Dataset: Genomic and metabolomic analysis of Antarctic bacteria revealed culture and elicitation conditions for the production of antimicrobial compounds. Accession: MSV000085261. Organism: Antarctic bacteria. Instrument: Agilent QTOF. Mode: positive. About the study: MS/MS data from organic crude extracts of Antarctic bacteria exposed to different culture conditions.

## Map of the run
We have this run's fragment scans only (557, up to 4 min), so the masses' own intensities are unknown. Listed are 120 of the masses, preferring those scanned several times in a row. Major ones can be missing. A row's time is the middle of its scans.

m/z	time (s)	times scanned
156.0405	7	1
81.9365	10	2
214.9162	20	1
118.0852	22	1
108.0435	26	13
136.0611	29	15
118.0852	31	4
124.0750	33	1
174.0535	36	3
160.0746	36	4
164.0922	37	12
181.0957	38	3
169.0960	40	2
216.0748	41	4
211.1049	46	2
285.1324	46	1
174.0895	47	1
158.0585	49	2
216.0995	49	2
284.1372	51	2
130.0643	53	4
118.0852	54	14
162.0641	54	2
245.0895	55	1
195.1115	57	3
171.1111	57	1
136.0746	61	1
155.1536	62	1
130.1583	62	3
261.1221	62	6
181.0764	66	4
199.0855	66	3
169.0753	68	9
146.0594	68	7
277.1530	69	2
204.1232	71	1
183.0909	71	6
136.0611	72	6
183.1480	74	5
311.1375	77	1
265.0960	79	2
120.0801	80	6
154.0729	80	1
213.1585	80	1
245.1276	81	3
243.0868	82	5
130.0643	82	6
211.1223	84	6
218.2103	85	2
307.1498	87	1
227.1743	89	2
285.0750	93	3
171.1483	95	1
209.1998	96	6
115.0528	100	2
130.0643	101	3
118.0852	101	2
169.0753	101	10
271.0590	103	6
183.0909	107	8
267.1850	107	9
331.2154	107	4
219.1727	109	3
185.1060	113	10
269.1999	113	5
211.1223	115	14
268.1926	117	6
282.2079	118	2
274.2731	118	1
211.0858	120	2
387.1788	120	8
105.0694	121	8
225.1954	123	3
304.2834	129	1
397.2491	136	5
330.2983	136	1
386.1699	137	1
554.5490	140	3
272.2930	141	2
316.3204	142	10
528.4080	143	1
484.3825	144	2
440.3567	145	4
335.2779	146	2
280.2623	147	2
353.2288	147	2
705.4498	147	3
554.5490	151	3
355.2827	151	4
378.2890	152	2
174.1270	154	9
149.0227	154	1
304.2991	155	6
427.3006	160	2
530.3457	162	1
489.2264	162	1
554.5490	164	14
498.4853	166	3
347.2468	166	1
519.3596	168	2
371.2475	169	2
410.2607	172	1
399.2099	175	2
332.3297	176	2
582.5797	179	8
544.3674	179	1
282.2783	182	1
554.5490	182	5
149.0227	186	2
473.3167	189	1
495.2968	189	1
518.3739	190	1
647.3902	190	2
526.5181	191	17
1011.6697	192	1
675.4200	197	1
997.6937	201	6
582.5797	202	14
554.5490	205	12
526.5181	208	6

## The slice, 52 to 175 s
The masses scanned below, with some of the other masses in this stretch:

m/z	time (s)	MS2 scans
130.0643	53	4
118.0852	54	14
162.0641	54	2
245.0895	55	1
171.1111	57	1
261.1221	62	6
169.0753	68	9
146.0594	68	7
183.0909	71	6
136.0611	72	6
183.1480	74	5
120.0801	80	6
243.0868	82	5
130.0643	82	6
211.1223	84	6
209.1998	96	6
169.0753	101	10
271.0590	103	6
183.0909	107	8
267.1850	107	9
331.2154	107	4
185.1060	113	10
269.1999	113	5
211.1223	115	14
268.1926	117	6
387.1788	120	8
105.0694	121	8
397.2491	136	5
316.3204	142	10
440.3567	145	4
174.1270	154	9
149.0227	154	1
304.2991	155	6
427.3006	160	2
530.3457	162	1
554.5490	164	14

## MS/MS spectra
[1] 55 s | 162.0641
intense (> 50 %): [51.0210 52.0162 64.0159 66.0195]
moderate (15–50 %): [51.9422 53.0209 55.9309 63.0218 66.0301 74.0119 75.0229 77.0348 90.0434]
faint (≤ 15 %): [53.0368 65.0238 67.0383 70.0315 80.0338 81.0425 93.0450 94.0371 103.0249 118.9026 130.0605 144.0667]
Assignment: Ion formula C8H8N3O+; adduct and structure open. A better scan would help confirm this. Some main peaks are unassigned, so the spectrum may be mixed.

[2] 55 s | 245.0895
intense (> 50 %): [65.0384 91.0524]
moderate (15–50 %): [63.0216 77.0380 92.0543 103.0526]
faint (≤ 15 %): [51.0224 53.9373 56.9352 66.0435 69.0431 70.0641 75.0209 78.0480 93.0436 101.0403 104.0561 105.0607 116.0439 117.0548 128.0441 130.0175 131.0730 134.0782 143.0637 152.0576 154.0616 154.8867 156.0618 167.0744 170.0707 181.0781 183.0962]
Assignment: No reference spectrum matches. Tentative formulas, best first: C13H13N2O3+ 0.29. Fragments with one fitting formula: 70.0641 C4H8N+, 69.0431 C3H5N2+.

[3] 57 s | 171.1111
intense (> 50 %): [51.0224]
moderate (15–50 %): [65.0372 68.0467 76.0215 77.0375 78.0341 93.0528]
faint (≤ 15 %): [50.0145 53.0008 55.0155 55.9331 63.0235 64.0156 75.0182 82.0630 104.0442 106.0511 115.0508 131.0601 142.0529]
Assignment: Likely formula C8H14N2O2 ([M+H]+, ion C8H15N2O2+). A better scan would help confirm this. Estimated probability 0.81.
Annotated peaks:
51.0224 C4H3+
53.0008 C3HO+
63.0235 C5H3+
65.0372 C5H5+
77.0375 C6H5+
78.0341 C5H4N+
115.0508 C4H7N2O2+ (C4H8 lost)

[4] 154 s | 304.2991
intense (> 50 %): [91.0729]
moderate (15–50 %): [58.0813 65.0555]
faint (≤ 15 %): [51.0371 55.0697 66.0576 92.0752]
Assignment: Ion formula C21H38N+; adduct and structure open. A better scan would help confirm this. Some main peaks are unassigned, so the spectrum may be mixed.

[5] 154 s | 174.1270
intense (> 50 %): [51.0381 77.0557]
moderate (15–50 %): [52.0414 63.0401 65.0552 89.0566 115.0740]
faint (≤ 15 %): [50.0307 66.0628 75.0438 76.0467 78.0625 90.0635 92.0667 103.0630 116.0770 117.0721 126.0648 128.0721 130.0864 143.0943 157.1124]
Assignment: Ion formula C12H16N+; adduct and structure open. A better scan would help confirm this. Some main peaks are unassigned, so the spectrum may be mixed.

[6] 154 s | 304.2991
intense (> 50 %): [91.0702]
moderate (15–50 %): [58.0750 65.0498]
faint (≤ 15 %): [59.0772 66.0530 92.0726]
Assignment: Ion formula C21H38N+; adduct and structure open. Some main peaks are unassigned, so the spectrum may be mixed.

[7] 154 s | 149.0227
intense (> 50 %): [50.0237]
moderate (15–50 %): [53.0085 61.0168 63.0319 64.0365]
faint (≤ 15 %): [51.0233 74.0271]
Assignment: Tentative composition C8H5O3+. A better scan would help confirm this. Some main peaks are unassigned, so the spectrum may be mixed.

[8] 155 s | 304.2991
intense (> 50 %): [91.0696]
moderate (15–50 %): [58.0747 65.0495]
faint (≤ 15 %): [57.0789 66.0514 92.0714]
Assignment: Ion formula C21H38N+; adduct and structure open. Some main peaks are unassigned, so the spectrum may be mixed.

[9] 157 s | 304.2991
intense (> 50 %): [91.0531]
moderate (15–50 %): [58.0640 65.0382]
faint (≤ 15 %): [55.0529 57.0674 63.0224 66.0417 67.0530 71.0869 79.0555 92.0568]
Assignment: Likely Benzododecinium, CCCCCCCCCCCC[N+](C)(C)Cc1ccccc1 or a close isomer (C21H38N, [M]+). Estimated probability 0.89.
Annotated peaks:
55.0529 C4H7+
58.0640 C3H8N+
65.0382 C5H5+
67.0530 C5H7+
91.0531 C7H7+

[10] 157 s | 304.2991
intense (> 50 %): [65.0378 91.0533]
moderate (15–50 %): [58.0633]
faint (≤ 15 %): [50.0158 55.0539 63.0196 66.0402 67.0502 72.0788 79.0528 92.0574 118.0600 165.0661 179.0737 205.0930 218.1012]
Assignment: Likely Benzododecinium, CCCCCCCCCCCC[N+](C)(C)Cc1ccccc1 or a close isomer (C21H38N, [M]+). Estimated probability 0.88. Likely class: Benzene and substituted derivatives.
Annotated peaks:
55.0539 C4H7+
58.0633 C3H8N+
65.0378 C5H5+
91.0533 C7H7+

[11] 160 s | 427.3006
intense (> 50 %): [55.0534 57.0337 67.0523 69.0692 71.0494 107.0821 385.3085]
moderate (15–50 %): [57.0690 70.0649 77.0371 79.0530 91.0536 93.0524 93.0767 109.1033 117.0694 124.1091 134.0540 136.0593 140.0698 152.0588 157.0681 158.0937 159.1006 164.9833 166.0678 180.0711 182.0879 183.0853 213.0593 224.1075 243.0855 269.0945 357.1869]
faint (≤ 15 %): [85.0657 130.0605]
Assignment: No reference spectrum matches. No confident formula. Fragments with one fitting formula: 85.0657 C5H9O+, 70.0649 C4H8N+, 69.0692 C5H9+, 57.0690 C4H9+, 57.0337 C3H5O+, 55.0534 C4H7+.

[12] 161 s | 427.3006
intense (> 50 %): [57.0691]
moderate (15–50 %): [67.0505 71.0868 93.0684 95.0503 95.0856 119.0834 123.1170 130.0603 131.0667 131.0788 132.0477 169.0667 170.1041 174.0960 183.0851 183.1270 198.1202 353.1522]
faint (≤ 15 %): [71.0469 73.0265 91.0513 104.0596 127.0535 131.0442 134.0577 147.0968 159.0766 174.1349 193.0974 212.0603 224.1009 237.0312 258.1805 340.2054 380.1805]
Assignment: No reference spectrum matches. No confident formula. Fragments with one fitting formula: 123.1170 C9H15+, 95.0856 C7H11+, 95.0503 C6H7O+, 73.0265 C3H5O2+, 71.0868 C5H11+, 57.0691 C4H9+.

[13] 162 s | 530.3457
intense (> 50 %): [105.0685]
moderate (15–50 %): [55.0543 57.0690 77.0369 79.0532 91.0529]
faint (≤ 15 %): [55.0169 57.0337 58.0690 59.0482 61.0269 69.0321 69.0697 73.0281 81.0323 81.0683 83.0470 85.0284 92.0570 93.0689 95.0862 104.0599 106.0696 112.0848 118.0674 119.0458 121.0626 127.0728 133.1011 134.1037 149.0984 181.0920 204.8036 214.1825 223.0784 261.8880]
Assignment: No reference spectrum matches. No confident formula. Fragments with one fitting formula: 133.1011 C10H13+, 69.0697 C5H9+, 57.0690 C4H9+, 57.0337 C3H5O+, 55.0543 C4H7+, 55.0169 C3H3O+.

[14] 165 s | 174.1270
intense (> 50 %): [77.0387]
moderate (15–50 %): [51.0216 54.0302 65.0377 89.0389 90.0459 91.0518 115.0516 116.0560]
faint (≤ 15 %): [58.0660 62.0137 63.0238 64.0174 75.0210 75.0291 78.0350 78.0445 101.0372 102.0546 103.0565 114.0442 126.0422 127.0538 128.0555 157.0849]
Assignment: [M+H]+ of C12H15N; best candidate, uncertain: 2,2,4-Trimethyl-1,2-dihydroquinoline, CC1=CC(C)(C)Nc2ccccc21. Estimated probability 0.54.
Annotated peaks:
51.0216 C4H3+
58.0660 C3H8N+
63.0238 C5H3+
64.0174 C4H2N+
65.0377 C5H5+
77.0387 C6H5+ (C6H11N lost)
78.0350 C5H4N+ (C7H12 lost)
89.0389 C7H5+ (C5H11N lost)
101.0372 C8H5+ (C4H11N lost)
Possible structures for C12H15N [M+H]+ (probability):
2,2,4-Trimethyl-1,2-dihydroquinoline, CC1=CC(C)(C)Nc2ccccc21, p=0.54
other, p=0.46

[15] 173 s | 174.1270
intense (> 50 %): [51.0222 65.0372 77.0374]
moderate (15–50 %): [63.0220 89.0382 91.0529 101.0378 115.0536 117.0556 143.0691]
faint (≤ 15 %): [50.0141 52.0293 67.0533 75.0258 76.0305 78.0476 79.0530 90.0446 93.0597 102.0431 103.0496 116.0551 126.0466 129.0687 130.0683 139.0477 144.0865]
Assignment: [M+H]+ of C12H15N; best candidate, uncertain: 2,2,4-Trimethyl-1,2-dihydroquinoline, CC1=CC(C)(C)Nc2ccccc21. Estimated probability 0.55.
Annotated peaks:
51.0222 C4H3+
63.0220 C5H3+
65.0372 C5H5+
67.0533 C5H7+
77.0374 C6H5+ (C6H11N lost)
79.0530 C6H7+ (C6H9N lost)
89.0382 C7H5+ (C5H11N lost)
91.0529 C7H7+ (C5H9N lost)
101.0378 C8H5+ (C4H11N lost)
115.0536 C9H7+ (C3H9N lost)
129.0687 C10H9+ (C2H7N lost)
Possible structures for C12H15N [M+H]+ (probability):
2,2,4-Trimethyl-1,2-dihydroquinoline, CC1=CC(C)(C)Nc2ccccc21, p=0.55
other, p=0.45

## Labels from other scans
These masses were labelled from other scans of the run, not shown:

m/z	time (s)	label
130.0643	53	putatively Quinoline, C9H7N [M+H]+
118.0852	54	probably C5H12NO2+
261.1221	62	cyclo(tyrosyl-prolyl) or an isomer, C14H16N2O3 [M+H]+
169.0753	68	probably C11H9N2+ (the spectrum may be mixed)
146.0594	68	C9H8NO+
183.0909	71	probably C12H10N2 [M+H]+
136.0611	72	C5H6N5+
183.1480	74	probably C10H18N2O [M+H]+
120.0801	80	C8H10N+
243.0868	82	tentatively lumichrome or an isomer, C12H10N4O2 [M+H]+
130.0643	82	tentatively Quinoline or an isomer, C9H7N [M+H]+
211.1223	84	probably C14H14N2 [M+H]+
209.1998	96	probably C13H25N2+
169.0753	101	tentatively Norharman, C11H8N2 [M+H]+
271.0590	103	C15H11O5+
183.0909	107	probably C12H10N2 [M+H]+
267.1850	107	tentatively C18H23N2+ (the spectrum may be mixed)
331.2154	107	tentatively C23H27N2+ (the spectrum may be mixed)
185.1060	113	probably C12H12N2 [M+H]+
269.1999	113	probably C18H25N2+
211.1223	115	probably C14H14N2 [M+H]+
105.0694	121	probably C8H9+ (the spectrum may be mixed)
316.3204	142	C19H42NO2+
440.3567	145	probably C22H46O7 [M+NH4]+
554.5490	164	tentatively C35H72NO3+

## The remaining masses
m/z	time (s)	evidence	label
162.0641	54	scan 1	probably C8H8N3O+ (the spectrum may be mixed)
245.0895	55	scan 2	no label
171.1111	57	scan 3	probably C8H14N2O2 [M+H]+
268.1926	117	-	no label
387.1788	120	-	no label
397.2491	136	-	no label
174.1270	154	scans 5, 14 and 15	tentatively 2,2,4-Trimethyl-1,2-dihydroquinoline, C12H15N [M+H]+, usually a lab contaminant
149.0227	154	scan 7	tentatively C8H5O3+ (the spectrum may be mixed)
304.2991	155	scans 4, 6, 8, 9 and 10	likely Benzododecinium or an isomer, C21H38N [M]+, usually a lab contaminant
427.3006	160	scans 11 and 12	no label
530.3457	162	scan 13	no label